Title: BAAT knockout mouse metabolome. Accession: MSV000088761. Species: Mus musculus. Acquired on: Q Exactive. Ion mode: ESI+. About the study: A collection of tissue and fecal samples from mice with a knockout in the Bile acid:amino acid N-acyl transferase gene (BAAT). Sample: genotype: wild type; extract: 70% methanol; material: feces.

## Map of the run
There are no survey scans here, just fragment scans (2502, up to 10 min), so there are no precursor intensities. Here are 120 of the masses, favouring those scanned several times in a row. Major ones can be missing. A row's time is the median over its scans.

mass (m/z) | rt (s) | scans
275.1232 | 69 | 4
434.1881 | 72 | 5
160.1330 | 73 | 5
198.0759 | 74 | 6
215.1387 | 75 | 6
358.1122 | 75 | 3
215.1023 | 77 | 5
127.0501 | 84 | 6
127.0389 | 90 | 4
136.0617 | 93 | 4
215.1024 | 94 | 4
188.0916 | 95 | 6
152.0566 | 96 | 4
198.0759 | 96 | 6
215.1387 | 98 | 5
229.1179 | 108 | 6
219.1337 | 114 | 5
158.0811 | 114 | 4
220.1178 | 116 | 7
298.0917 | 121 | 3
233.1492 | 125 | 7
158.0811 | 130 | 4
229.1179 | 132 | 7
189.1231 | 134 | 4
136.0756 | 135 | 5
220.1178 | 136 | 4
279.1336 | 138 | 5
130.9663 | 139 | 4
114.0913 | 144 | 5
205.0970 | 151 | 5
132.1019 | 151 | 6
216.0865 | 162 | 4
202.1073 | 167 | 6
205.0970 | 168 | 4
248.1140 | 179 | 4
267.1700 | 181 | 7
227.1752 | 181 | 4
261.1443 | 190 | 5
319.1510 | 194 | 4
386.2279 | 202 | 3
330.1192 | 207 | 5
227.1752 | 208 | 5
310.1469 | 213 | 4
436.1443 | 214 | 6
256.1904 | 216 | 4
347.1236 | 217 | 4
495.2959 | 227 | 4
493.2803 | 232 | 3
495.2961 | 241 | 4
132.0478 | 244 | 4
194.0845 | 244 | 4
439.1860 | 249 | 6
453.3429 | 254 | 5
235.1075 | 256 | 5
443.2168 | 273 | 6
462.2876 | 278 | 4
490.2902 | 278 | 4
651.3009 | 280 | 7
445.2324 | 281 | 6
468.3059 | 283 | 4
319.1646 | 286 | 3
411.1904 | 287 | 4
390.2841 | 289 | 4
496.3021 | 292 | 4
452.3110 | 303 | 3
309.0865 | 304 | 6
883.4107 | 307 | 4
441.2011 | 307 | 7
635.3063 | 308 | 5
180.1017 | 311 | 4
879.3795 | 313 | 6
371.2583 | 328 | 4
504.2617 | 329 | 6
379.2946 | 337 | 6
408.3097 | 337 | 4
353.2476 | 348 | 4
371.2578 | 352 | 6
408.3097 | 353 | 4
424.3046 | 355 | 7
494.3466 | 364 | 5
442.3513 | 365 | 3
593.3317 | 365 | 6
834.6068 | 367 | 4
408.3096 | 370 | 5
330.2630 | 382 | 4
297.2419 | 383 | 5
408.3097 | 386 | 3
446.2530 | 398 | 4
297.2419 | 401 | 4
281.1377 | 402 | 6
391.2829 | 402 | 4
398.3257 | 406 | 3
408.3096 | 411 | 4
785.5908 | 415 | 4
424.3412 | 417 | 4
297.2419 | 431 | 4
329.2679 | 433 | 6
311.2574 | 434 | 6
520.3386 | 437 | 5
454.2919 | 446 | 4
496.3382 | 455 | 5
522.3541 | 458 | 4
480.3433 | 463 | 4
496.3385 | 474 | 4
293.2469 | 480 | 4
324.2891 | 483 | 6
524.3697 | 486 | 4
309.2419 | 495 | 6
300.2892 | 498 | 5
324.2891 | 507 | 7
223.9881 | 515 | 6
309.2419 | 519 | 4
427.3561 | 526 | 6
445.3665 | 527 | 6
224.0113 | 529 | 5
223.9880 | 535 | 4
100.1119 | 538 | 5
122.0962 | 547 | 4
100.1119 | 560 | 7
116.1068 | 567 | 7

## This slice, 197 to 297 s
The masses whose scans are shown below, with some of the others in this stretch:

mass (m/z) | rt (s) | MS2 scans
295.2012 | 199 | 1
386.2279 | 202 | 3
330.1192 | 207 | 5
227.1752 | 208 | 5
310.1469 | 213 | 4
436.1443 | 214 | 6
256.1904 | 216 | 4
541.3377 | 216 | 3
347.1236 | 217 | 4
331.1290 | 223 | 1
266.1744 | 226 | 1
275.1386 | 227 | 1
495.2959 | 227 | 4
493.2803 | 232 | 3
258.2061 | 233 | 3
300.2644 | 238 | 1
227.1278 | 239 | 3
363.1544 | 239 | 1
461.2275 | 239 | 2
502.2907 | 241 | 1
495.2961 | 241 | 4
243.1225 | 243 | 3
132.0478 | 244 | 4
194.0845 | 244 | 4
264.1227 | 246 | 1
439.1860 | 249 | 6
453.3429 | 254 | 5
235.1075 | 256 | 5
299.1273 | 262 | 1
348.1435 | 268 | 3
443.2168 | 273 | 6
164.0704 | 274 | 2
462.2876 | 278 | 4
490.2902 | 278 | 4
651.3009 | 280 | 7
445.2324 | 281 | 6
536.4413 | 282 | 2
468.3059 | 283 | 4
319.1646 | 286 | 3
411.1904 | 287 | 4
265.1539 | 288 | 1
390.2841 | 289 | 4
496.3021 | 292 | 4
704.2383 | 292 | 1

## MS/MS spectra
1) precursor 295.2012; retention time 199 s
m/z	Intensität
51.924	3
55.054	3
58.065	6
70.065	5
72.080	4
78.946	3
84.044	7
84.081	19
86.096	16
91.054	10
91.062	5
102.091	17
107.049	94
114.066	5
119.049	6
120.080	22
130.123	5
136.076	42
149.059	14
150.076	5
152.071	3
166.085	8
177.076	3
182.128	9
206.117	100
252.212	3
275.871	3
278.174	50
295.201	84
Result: The ion is C16H27N2O3+.
Assigned peaks: m/z 58.065 C3H8N+; m/z 70.065 C4H8N+; m/z 84.044 C4H6NO+; m/z 84.081 C5H10N+; m/z 86.096 C5H12N+; m/z 91.054 C7H7+; m/z 102.091 C5H12NO+; m/z 107.049 C7H7O+; m/z 119.049 C8H7O+; m/z 120.080 C8H10N+; m/z 130.123 C7H16NO+; m/z 136.076 C8H10NO+; m/z 149.059 C9H9O2+; m/z 166.085 C9H12NO2+; m/z 206.117 C12H16NO2+ loss of C4H11NO; m/z 278.174 C16H24NO3+ loss of NH3; m/z 295.201 C16H27N2O3+ (precursor)

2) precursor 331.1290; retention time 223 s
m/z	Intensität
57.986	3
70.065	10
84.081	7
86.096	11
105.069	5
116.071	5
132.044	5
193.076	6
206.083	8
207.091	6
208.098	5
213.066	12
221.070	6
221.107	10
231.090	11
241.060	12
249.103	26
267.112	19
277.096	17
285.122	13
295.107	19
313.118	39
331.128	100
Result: Best ion formula, uncertain: C17H19N2O5+.
Candidates for C17H18N2O5 [M+H]+, with the chance of each: CC(O)C(O)CC(O)c1nc(C(=O)O)cc2c1[nH]c1ccccc12 (in silico) (0.05); O=C(O)c1cc2c([nH]c3ccccc32)c(C(O)CCC(O)CO)n1 (in silico) (0.03); O=C(O)CCCc1[nH]c2ccnc3c2c1C1=CCC(O)C1OC3O (0.03); something else (0.89)
Assigned peaks: m/z 70.065 C4H8N+; m/z 84.081 C5H10N+; m/z 86.096 C5H12N+; m/z 105.069 C8H9+; m/z 116.071 C5H10NO2+; m/z 132.044 C8H6NO+; m/z 193.076 C13H9N2+; m/z 206.083 C14H10N2+•; m/z 207.091 C14H11N2+; m/z 213.066 C12H9N2O2+; m/z 221.070 C14H9N2O+; m/z 221.107 C15H13N2+; m/z 241.060 C13H9N2O3+ loss of C4H10O2; m/z 249.103 C16H13N2O+; m/z 267.112 C16H15N2O2+ loss of CH2O2 + H2O; m/z 277.096 C17H13N2O2+ loss of 3 H2O; m/z 295.107 C17H15N2O3+ loss of 2 H2O; m/z 313.118 C17H17N2O4+ loss of H2O; m/z 331.128 C17H19N2O5+ (precursor)

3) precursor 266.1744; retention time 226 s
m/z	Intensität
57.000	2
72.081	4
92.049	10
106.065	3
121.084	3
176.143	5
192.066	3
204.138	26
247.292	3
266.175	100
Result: C15H24NO3+; most likely C15H23NO3 as [M+H]+. No structure assigned.
Candidates for C15H23NO3 [M+H]+, with the chance of each: O=C(CCCCCCCc1cccnc1)OCCO (in silico) (0.20); something else (0.80)
Assigned peaks: m/z 72.081 C4H10N+; m/z 92.049 C6H6N+; m/z 106.065 C7H8N+; m/z 176.143 C12H18N+ loss of C3H6O3; m/z 204.138 C13H18NO+ loss of C2H6O2; m/z 266.175 C15H24NO3+ (precursor)

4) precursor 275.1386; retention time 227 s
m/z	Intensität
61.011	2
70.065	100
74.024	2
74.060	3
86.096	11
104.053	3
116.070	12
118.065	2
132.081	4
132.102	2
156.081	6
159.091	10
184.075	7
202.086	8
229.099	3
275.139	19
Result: C15H19N2O3+; most likely C15H18N2O3 as [M+H]+. No structure assigned.
Assigned peaks: m/z 70.065 C4H8N+; m/z 86.096 C5H12N+; m/z 116.070 C5H10NO2+; m/z 156.081 C11H10N+; m/z 159.091 C10H11N2+; m/z 184.075 C12H10NO+ loss of C3H9NO2; m/z 202.086 C12H12NO2+ loss of C3H7NO; m/z 275.139 C15H19N2O3+ (precursor)

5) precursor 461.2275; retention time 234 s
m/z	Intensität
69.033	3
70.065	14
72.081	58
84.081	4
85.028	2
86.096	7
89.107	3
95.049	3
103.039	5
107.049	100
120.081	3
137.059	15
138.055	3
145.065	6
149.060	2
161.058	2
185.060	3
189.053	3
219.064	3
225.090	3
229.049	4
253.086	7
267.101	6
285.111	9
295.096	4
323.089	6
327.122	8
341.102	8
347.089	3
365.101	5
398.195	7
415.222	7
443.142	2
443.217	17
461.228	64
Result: Formula only (level 4): C24H32N2O7, [M+H]+.
Assigned peaks: m/z 70.065 C4H8N+; m/z 72.081 C4H10N+; m/z 84.081 C5H10N+; m/z 86.096 C5H12N+; m/z 103.039 C4H7O3+; m/z 107.049 C7H7O+; m/z 137.059 C8H9O2+; m/z 145.065 C10H9O+; m/z 253.086 C16H13O3+; m/z 267.101 C17H15O3+; m/z 285.111 C17H17O4+; m/z 327.122 C19H19O5+; m/z 398.195 C23H28NO5+ loss of CH5NO2; m/z 415.222 C23H31N2O5+ loss of CH2O2; m/z 443.217 C24H31N2O6+ loss of H2O; m/z 461.228 C24H33N2O7+ (precursor)

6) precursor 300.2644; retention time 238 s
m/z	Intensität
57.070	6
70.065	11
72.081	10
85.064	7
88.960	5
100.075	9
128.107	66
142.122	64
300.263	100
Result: The ion is C16H34N3O2+.
Assigned peaks: m/z 57.070 C4H9+; m/z 70.065 C4H8N+; m/z 72.081 C4H10N+; m/z 85.064 C5H9O+; m/z 100.075 C5H10NO+; m/z 128.107 C7H14NO+; m/z 142.122 C8H16NO+; m/z 300.263 C16H34N3O2+ (precursor)

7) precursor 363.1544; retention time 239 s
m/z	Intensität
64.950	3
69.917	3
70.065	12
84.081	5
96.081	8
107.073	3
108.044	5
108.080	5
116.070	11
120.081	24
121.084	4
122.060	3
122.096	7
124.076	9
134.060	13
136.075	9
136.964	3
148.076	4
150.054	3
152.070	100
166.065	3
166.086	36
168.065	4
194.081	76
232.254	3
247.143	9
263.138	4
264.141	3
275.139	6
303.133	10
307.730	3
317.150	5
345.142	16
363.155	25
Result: C18H23N2O6+; most likely C18H22N2O6 as [M+H]+. No structure assigned.
Assigned peaks: m/z 70.065 C4H8N+; m/z 84.081 C5H10N+; m/z 96.081 C6H10N+; m/z 108.044 C6H6NO+; m/z 108.080 C7H10N+; m/z 116.070 C5H10NO2+; m/z 120.081 C8H10N+; m/z 122.096 C8H12N+; m/z 124.076 C7H10NO+; m/z 134.060 C8H8NO+; m/z 136.075 C8H10NO+; m/z 148.076 C9H10NO+; m/z 152.070 C8H10NO2+; m/z 166.086 C9H12NO2+; m/z 168.065 C8H10NO3+; m/z 194.081 C10H12NO3+; m/z 247.143 C14H19N2O2+; m/z 263.138 C14H19N2O3+; m/z 275.139 C15H19N2O3+ loss of C3H4O3; m/z 303.133 C16H19N2O4+ loss of C2H4O2; m/z 317.150 C17H21N2O4+ loss of CH2O2; m/z 363.155 C18H23N2O6+ (precursor)

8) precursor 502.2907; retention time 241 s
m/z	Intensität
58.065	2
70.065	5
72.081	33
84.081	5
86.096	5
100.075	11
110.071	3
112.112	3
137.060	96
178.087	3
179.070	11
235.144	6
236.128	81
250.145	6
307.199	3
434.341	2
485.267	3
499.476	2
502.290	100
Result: C27H40N3O6+; most likely C27H39N3O6 as [M+H]+. No structure assigned.
Candidates for C27H39N3O6 [M+H]+, with the chance of each: COc1cc(CCC(=O)NCCCCNCCCNC(=O)CCc2ccc(O)c(OC)c2)ccc1O (in silico) (0.16); COc1ccc(CCC(=O)NCCCCNCCCNC(=O)CCc2ccc(OC)c(O)c2)cc1O (in silico) (0.03); something else (0.81)
Assigned peaks: m/z 70.065 C4H8N+; m/z 72.081 C4H10N+; m/z 84.081 C5H10N+; m/z 86.096 C5H12N+; m/z 100.075 C5H10NO+; m/z 137.060 C8H9O2+; m/z 179.070 C10H11O3+; m/z 235.144 C13H19N2O2+; m/z 236.128 C13H18NO3+; m/z 502.290 C27H40N3O6+ (precursor)

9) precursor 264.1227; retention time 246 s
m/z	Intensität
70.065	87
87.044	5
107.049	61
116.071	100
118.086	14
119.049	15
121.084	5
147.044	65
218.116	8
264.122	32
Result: The ion is C14H18NO4+.
Assigned peaks: m/z 70.065 C4H8N+; m/z 87.044 C4H7O2+; m/z 107.049 C7H7O+; m/z 116.071 C5H10NO2+; m/z 118.086 C5H12NO2+; m/z 119.049 C8H7O+; m/z 147.044 C9H7O2+; m/z 264.122 C14H18NO4+ (precursor)

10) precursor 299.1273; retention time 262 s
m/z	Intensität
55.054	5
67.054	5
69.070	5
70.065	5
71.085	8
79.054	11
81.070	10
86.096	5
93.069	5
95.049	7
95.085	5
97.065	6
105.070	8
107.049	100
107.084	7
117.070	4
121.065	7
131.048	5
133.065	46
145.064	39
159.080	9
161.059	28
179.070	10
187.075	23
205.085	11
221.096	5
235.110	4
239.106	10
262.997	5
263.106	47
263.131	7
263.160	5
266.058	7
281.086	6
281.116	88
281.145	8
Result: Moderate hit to Enterolactone, O=C1OCC(Cc2cccc(O)c2)C1Cc1cccc(O)c1; C18H18O4 as [M+H]+. The formula is firmer than the structure.
Assigned peaks: m/z 107.049 C7H7O+; m/z 133.065 C9H9O+; m/z 145.064 C10H9O+; m/z 159.080 C11H11O+; m/z 161.059 C10H9O2+; m/z 179.070 C10H11O3+; m/z 187.075 C12H11O2+; m/z 205.085 C12H13O3+ loss of C6H6O; m/z 239.106 C16H15O2+ loss of C2H4O2; m/z 263.106 C18H15O2+ loss of 2 H2O; m/z 281.116 C18H17O3+ loss of H2O

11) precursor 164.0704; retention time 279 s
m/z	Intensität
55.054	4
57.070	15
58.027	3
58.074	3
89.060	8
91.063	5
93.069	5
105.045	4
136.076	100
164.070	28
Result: The ion is C9H10NO2+.
Assigned peaks: m/z 55.054 C4H7+; m/z 93.069 C7H9+ loss of C2HNO2; m/z 136.076 C8H10NO+ loss of CO; m/z 164.070 C9H10NO2+ (precursor)

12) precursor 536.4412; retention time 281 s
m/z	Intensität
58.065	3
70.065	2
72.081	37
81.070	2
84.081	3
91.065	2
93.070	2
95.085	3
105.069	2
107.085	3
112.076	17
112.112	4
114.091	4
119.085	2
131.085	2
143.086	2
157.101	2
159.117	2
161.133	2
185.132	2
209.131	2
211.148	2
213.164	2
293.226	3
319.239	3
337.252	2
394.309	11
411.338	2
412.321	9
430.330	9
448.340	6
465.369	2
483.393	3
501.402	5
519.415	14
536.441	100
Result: C31H58N3O4+; most likely C31H57N3O4 as [M+H]+. No structure assigned.
Assigned peaks: m/z 58.065 C3H8N+; m/z 70.065 C4H8N+; m/z 72.081 C4H10N+; m/z 81.070 C6H9+; m/z 84.081 C5H10N+; m/z 93.070 C7H9+; m/z 95.085 C7H11+; m/z 105.069 C8H9+; m/z 107.085 C8H11+; m/z 112.076 C6H10NO+; m/z 112.112 C7H14N+; m/z 114.091 C6H12NO+; m/z 119.085 C9H11+; m/z 131.085 C10H11+; m/z 143.086 C11H11+; m/z 157.101 C12H13+; m/z 159.117 C12H15+; m/z 185.132 C14H17+; m/z 209.131 C16H17+; m/z 211.148 C16H19+; m/z 213.164 C16H21+; m/z 293.226 C22H29+; m/z 448.340 C27H46NO4+ loss of C4H12N2; m/z 465.369 C27H49N2O4+ loss of C4H9N; m/z 483.393 C31H51N2O2+ loss of 2 H2O + NH3; m/z 519.415 C31H55N2O4+ loss of NH3; m/z 536.441 C31H58N3O4+ (precursor)

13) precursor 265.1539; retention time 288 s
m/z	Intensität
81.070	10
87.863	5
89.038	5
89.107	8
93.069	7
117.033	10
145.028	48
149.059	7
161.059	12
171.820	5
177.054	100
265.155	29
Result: Tentative: Feruloylputrescine (C14H20N2O3, [M+H]+), COc1cc(C=CC(=O)NCCCCN)ccc1O, or a close isomer.
Assigned peaks: m/z 89.038 C7H5+; m/z 89.107 C4H13N2+; m/z 117.033 C8H5O+; m/z 145.028 C9H5O2+; m/z 149.059 C9H9O2+; m/z 177.054 C10H9O3+ loss of C4H12N2; m/z 265.155 C14H21N2O3+ (precursor)

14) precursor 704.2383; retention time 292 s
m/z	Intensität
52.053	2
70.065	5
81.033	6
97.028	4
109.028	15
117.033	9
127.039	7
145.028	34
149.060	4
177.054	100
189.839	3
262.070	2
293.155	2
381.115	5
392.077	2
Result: C30H42NO18+; most likely C30H38O18 as [M+NH4]+. No structure assigned. Likely class: Carboxylic acids and derivatives.
Candidates for C30H38O18 [M+NH4]+, with the chance of each: COc1cc(C=CC(=O)OCC2OC(COC(C)=O)(OC3OC(COC(C)=O)C(OC(C)=O)C(O)C3OC(C)=O)C(O)C2O)ccc1O (0.08); COc1cc(C=CC(=O)OC2C(O)C(CO)OC2(COC(C)=O)OC2OC(COC(C)=O)C(O)C(OC(C)=O)C2OC(C)=O)ccc1O (0.06); COc1cc(C=CC(=O)OC2C(O)C(CO)OC2(COC(C)=O)OC2OC(COC(C)=O)C(OC(C)=O)C(OC(C)=O)C2O)ccc1O (in silico) (0.04); something else (0.82)
Assigned peaks: m/z 81.033 C5H5O+; m/z 97.028 C5H5O2+; m/z 109.028 C6H5O2+; m/z 117.033 C8H5O+; m/z 127.039 C6H7O3+; m/z 145.028 C9H5O2+; m/z 149.060 C9H9O2+; m/z 177.054 C10H9O3+

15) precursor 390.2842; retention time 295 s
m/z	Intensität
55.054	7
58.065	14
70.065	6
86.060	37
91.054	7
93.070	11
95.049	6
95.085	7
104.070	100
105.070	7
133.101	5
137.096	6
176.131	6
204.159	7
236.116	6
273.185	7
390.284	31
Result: Best ion formula, uncertain: C20H40NO6+. This scan alone may not settle the call.
Assigned peaks: m/z 55.054 C4H7+; m/z 58.065 C3H8N+; m/z 70.065 C4H8N+; m/z 86.060 C4H8NO+; m/z 91.054 C7H7+; m/z 93.070 C7H9+; m/z 95.049 C6H7O+; m/z 95.085 C7H11+; m/z 104.070 C4H10NO2+; m/z 105.070 C8H9+; m/z 133.101 C10H13+; m/z 137.096 C9H13O+; m/z 204.159 C10H22NO3+; m/z 273.185 C18H25O2+; m/z 390.284 C20H40NO6+ (precursor)

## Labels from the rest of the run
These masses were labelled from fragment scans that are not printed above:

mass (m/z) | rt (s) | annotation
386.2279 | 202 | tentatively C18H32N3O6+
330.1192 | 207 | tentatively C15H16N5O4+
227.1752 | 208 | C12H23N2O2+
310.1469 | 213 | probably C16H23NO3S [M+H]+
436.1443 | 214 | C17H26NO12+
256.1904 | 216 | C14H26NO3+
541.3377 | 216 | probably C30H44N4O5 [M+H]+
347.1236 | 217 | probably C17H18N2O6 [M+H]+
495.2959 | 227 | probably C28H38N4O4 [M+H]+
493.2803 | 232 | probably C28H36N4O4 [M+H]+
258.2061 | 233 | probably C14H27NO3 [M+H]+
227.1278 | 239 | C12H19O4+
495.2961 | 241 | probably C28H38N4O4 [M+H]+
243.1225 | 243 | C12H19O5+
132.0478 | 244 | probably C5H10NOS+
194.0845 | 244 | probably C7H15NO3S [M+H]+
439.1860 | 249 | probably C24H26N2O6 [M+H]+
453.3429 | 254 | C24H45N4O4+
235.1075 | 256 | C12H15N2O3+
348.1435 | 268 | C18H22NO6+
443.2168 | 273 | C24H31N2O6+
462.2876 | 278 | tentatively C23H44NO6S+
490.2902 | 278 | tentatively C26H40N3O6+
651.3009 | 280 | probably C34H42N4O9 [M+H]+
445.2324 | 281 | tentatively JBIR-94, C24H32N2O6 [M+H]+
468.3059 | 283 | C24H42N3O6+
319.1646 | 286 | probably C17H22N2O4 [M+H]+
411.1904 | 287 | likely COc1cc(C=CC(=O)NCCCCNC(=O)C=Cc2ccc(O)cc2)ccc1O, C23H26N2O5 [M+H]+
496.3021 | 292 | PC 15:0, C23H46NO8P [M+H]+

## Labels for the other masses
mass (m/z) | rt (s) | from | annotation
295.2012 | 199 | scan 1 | C16H27N2O3+
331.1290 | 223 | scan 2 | tentatively C17H19N2O5+
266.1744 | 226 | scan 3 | probably C15H23NO3 [M+H]+
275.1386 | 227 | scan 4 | probably C15H18N2O3 [M+H]+
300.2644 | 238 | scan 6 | C16H34N3O2+
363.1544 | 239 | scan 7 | probably C18H22N2O6 [M+H]+
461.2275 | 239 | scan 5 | probably C24H32N2O7 [M+H]+
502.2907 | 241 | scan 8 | probably C27H39N3O6 [M+H]+
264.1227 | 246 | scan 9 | C14H18NO4+
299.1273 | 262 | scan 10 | tentatively Enterolactone or an isomer, C18H18O4 [M+H]+
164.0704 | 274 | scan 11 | C9H10NO2+
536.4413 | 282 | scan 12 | probably C31H57N3O4 [M+H]+
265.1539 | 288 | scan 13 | tentatively Feruloylputrescine or an isomer, C14H20N2O3 [M+H]+
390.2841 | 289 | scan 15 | tentatively C20H40NO6+
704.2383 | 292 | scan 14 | probably C30H38O18 [M+NH4]+